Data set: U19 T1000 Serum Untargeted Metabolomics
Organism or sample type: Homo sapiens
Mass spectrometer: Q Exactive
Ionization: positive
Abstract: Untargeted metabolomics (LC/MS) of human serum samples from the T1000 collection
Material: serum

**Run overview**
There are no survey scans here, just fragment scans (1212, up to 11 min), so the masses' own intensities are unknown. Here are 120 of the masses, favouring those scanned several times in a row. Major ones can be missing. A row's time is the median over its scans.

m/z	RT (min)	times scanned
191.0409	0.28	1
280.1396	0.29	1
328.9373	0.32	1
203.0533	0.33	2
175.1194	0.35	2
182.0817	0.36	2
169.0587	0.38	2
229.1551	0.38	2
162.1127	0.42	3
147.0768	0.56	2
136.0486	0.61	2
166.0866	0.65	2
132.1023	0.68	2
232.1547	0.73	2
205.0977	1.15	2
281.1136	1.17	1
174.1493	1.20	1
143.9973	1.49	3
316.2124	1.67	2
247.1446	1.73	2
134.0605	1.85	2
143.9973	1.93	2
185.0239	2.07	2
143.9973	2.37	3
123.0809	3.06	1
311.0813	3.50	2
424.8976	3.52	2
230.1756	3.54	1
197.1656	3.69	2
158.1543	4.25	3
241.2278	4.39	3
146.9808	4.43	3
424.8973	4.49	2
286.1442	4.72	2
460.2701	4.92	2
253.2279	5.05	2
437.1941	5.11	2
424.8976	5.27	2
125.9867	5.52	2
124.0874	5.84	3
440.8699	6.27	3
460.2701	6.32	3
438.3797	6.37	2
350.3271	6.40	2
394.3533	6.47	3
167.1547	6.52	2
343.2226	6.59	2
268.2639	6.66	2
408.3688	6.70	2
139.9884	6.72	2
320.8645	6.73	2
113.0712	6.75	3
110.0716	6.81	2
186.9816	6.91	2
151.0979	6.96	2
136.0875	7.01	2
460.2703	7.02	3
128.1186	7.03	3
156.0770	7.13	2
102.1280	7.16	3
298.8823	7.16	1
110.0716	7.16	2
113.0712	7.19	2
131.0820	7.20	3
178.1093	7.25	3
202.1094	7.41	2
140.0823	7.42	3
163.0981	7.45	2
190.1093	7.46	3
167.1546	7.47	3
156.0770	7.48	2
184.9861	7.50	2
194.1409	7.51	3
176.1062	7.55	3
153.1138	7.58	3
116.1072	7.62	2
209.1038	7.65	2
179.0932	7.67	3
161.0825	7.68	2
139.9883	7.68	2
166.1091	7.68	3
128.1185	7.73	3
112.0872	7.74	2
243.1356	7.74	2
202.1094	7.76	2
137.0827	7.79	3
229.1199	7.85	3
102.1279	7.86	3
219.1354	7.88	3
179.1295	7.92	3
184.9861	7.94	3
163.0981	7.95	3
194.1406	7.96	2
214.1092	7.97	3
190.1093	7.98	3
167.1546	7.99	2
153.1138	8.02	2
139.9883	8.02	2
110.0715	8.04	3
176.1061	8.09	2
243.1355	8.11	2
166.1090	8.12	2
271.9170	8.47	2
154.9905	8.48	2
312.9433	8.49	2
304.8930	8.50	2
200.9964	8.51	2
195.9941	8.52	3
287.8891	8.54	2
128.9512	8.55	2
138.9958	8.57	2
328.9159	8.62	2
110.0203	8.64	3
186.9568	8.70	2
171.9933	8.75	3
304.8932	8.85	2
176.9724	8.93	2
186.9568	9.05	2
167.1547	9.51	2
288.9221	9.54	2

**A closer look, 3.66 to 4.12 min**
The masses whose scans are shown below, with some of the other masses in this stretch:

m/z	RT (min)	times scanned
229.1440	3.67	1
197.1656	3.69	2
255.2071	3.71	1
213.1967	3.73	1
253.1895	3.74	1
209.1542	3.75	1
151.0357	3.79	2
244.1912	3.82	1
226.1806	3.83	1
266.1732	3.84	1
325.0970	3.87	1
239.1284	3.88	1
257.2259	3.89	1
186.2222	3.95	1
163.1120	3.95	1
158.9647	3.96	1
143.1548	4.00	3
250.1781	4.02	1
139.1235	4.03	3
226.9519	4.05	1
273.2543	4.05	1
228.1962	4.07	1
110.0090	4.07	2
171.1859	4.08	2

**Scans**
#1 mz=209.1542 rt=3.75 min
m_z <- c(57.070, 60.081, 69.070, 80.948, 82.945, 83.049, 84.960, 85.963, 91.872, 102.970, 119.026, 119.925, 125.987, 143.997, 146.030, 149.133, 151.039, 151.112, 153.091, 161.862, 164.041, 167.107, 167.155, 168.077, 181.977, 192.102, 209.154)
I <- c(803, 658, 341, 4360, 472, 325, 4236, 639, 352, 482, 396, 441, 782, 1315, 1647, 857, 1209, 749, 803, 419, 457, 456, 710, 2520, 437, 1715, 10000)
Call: Ion formula probably C13H21O2+. This scan alone may not settle the call. Some main peaks are unassigned, so the spectrum may be mixed.

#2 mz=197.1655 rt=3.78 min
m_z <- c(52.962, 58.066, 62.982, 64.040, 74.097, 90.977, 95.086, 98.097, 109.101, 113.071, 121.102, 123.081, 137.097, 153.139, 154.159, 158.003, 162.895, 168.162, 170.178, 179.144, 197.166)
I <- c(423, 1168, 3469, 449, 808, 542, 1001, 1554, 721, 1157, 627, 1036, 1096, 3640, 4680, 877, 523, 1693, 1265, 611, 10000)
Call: Ion formula probably C11H21N2O+. Confidence 0.70.
Chance of each structure for C11H20N2O [M+H]+: CC(C)=CCCC(C)=CCNC(N)=O (in silico), p=0.15; none of these, p=0.85
Assigned peaks: m/z 58.066 C3H8N+; m/z 74.097 C4H12N+; m/z 95.086 C7H11+; m/z 98.097 C6H12N+ (loss of C5H9NO); m/z 109.101 C8H13+ (loss of C3H8N2O); m/z 113.071 C5H9N2O+ (loss of C6H12); m/z 121.102 C9H13+ (loss of C2H8N2O); m/z 123.081 C8H11O+ (loss of C3H10N2); m/z 137.097 C9H13O+ (loss of C2H8N2); m/z 153.139 C9H17N2+ (loss of C2H4O); m/z 154.159 C10H20N+ (loss of HNCO); m/z 197.166 precursor

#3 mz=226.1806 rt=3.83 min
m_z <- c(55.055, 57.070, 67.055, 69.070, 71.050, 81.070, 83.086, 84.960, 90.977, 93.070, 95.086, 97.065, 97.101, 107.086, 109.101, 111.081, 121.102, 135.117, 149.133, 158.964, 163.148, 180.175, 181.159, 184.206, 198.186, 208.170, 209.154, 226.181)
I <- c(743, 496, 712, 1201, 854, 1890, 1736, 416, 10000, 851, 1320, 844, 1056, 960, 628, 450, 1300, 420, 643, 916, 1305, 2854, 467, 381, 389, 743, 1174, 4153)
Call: Ion formula probably C13H24NO2+. Confidence 0.88.
Assigned peaks: m/z 55.055 C4H7+; m/z 57.070 C4H9+; m/z 67.055 C5H7+; m/z 69.070 C5H9+; m/z 71.050 C4H7O+; m/z 81.070 C6H9+; m/z 83.086 C6H11+; m/z 93.070 C7H9+; m/z 95.086 C7H11+; m/z 97.065 C6H9O+; m/z 97.101 C7H13+; m/z 107.086 C8H11+; m/z 109.101 C8H13+; m/z 111.081 C7H11O+; m/z 121.102 C9H13+; m/z 135.117 C10H15+ (loss of C3H9NO2); m/z 149.133 C11H17+ (loss of C2H7NO2); m/z 163.148 C12H19+ (loss of CH5NO2); m/z 180.175 C12H22N+ (loss of CH2O2); m/z 181.159 C12H21O+ (loss of CH3NO); m/z 208.170 C13H22NO+ (loss of H2O); m/z 209.154 C13H21O2+ (loss of NH3); m/z 226.181 precursor

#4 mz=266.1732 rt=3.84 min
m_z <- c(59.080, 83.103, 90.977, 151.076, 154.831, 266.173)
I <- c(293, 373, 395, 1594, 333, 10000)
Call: Ion formula C13H25NNaO3+; adduct and structure open. This ion alone may not settle the call.

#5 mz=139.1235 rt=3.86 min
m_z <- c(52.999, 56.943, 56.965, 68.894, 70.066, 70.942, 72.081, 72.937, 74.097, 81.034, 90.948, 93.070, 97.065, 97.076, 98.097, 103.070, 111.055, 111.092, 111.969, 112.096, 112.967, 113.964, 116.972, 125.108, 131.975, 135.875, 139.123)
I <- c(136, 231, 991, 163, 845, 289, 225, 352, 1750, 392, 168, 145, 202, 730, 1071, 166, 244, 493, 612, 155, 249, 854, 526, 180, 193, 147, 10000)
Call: Ion formula probably C8H15N2+. The call may need more than this one scan. Confidence 0.73.
Assigned peaks: m/z 70.066 C4H8N+ (loss of C4H7N); m/z 72.081 C4H10N+ (loss of C4H5N); m/z 74.097 C4H12N+ (loss of C4H3N); m/z 93.070 C7H9+ (loss of CH6N2); m/z 97.076 C5H9N2+ (loss of C3H6); m/z 98.097 C6H12N+ (loss of C2H3N); m/z 111.092 C6H11N2+ (loss of C2H4); m/z 125.108 C7H13N2+ (loss of CH2); m/z 139.123 precursor

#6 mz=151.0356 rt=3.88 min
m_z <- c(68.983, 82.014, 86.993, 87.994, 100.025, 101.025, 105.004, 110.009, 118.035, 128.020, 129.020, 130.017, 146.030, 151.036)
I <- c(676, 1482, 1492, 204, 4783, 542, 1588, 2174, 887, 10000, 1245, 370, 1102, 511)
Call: Reads as magnesium adduct ion (MgC5H7N2O2+). Confidence 0.79.

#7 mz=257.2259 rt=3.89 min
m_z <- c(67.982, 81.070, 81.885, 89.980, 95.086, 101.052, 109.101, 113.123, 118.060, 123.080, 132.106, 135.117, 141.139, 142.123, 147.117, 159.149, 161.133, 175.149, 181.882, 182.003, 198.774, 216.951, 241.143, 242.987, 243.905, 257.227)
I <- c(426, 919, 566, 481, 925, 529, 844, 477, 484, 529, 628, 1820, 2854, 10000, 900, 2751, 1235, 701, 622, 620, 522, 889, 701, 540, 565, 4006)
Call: Ion formula C19H29+; adduct and structure open. This scan alone may not settle the call. Some main peaks are unassigned, so the spectrum may be mixed.

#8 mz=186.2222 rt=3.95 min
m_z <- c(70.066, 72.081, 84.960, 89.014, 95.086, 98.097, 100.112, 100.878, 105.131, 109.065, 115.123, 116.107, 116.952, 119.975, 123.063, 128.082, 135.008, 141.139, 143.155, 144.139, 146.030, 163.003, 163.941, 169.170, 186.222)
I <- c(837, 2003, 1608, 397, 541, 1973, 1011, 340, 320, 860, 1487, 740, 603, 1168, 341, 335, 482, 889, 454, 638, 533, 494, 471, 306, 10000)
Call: Ion formula probably C12H28N+.

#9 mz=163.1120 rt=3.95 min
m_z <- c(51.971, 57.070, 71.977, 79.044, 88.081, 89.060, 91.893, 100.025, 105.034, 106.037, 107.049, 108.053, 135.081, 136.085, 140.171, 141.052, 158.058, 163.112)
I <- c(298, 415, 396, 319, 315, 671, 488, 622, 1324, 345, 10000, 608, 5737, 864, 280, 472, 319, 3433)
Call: Ion formula C11H15O+; adduct and structure open. This scan alone may not settle the call. Confidence 0.97.
Assigned peaks: m/z 57.070 C4H9+; m/z 105.034 C7H5O+ (loss of C4H10); m/z 107.049 C7H7O+ (loss of C4H8); m/z 135.081 C9H11O+ (loss of C2H4); m/z 163.112 precursor

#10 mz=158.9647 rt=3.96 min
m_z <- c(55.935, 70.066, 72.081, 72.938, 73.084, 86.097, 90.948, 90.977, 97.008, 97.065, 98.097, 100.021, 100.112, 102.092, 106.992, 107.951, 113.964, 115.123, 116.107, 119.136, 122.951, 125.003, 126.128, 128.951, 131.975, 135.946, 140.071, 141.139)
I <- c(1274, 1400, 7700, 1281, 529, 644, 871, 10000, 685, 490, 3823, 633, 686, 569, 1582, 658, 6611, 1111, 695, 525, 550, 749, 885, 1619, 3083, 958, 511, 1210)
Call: Reads as salt cluster ion. This scan alone may not settle the call. Confidence 0.78.

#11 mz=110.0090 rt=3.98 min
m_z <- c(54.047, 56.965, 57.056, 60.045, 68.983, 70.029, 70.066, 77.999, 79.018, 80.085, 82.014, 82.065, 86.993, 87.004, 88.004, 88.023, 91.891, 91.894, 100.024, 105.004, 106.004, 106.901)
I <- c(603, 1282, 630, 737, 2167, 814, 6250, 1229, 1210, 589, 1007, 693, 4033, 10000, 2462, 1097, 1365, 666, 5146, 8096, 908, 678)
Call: Reads as magnesium adduct ion (MgC3H4NO2+). Confidence 0.78.

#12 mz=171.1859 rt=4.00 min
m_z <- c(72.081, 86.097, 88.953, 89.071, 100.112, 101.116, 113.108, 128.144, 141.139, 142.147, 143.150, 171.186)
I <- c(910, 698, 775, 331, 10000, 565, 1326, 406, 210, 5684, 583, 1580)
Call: Ion C10H23N2+, likely [M+H]+ of C10H22N2; structure open. Confidence 0.88.
Chance of each structure for C10H22N2 [M+H]+: N,N,N',N'-tetraethylethene-1,2-diamine, CCN(C=CN(CC)CC)CC, p=0.17; none of these, p=0.83
Assigned peaks: m/z 72.081 C4H10N+ (loss of C6H13N); m/z 86.097 C5H12N+ (loss of C5H11N); m/z 100.112 C6H14N+ (loss of C4H9N); m/z 113.108 C6H13N2+ (loss of C4H10); m/z 128.144 C8H18N+ (loss of C2H5N); m/z 171.186 precursor

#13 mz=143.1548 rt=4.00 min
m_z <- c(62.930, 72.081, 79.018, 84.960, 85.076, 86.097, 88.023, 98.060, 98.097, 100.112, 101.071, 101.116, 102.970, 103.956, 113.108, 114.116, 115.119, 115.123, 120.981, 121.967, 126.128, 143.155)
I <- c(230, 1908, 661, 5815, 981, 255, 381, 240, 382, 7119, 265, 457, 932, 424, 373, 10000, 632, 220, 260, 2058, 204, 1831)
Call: Ion C8H19N2+, likely [M+H]+ of C8H18N2; structure open. Confidence 0.75.
Assigned peaks: m/z 72.081 C4H10N+ (loss of C4H9N); m/z 85.076 C4H9N2+ (loss of C4H10); m/z 100.112 C6H14N+ (loss of C2H5N); m/z 143.155 precursor

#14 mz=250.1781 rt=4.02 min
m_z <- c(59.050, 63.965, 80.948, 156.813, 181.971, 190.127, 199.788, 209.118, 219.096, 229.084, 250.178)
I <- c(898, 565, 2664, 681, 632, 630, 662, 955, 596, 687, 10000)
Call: Ion formula C13H25NNaO2+; adduct and structure open. This ion alone may not settle the call.

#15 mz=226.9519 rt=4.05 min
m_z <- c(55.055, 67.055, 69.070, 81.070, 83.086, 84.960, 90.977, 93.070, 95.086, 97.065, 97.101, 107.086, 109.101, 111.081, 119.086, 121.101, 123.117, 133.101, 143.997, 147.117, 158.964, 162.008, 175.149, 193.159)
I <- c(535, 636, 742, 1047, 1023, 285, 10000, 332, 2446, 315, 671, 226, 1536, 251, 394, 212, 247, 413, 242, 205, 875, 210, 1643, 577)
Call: Reads as salt cluster ion. Confidence 0.95.

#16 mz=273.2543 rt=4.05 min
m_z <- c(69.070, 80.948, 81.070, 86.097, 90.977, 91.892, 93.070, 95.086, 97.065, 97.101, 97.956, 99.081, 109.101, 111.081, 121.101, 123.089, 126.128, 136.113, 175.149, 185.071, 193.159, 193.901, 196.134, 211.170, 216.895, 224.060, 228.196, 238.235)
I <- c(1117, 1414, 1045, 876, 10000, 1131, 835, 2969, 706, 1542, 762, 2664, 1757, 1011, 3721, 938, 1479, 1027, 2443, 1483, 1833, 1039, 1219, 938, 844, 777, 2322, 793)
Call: Precursor loses C2H7N to 228.196. By mass alone: 126.128 C8H16N+, 109.101 C8H13+, 99.081 C6H11O+, 97.101 C7H13+, 95.086 C7H11+, 86.097 C5H12N+, 81.070 C6H9+, 69.070 C5H9+. No confident formula. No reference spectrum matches.

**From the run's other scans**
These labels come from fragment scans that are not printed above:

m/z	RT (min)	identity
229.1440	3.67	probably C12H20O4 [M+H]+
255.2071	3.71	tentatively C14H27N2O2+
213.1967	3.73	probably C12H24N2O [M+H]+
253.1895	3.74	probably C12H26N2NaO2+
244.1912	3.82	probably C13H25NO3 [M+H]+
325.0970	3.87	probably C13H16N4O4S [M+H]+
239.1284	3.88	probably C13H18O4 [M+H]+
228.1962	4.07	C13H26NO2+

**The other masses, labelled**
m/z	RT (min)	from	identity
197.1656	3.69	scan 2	tentatively C11H21N2O+
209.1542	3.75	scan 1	tentatively C13H21O2+ (the spectrum may be mixed)
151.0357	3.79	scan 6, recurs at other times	probably a magnesium adduct ion (perhaps background, or a peak's tail)
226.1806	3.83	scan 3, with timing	probably [M+H-H2O]+ of the molecule that gives 244.1912 (C13H25NO3)
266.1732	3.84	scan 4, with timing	probably [M+Na]+ of the molecule that gives 244.1912 (C13H25NO3)
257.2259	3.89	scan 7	probably C19H29+ (the spectrum may be mixed)
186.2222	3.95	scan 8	tentatively C12H28N+
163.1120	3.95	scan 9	probably C11H15O+
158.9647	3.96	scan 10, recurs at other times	probably a salt cluster ion (perhaps background, or a peak's tail)
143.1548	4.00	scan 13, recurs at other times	probably C8H18N2 [M+H]+ (perhaps background, or a peak's tail)
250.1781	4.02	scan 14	probably C13H25NNaO2+
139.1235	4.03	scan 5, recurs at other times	tentatively C8H15N2+ (perhaps background, or a peak's tail)
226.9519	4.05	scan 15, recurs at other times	probably a salt cluster ion (perhaps background, or a peak's tail)
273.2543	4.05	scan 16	not assigned
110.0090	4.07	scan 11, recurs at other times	probably a magnesium adduct ion (perhaps background, or a peak's tail)
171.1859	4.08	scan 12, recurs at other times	probably C10H22N2 [M+H]+ (perhaps background, or a peak's tail)

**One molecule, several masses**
- At 3.82 min, 3 masses probably come from one molecule, C13H25NO3: 244.1912 [M+H]+, 266.1732 [M+Na]+ and 226.1806 [M+H-H2O]+.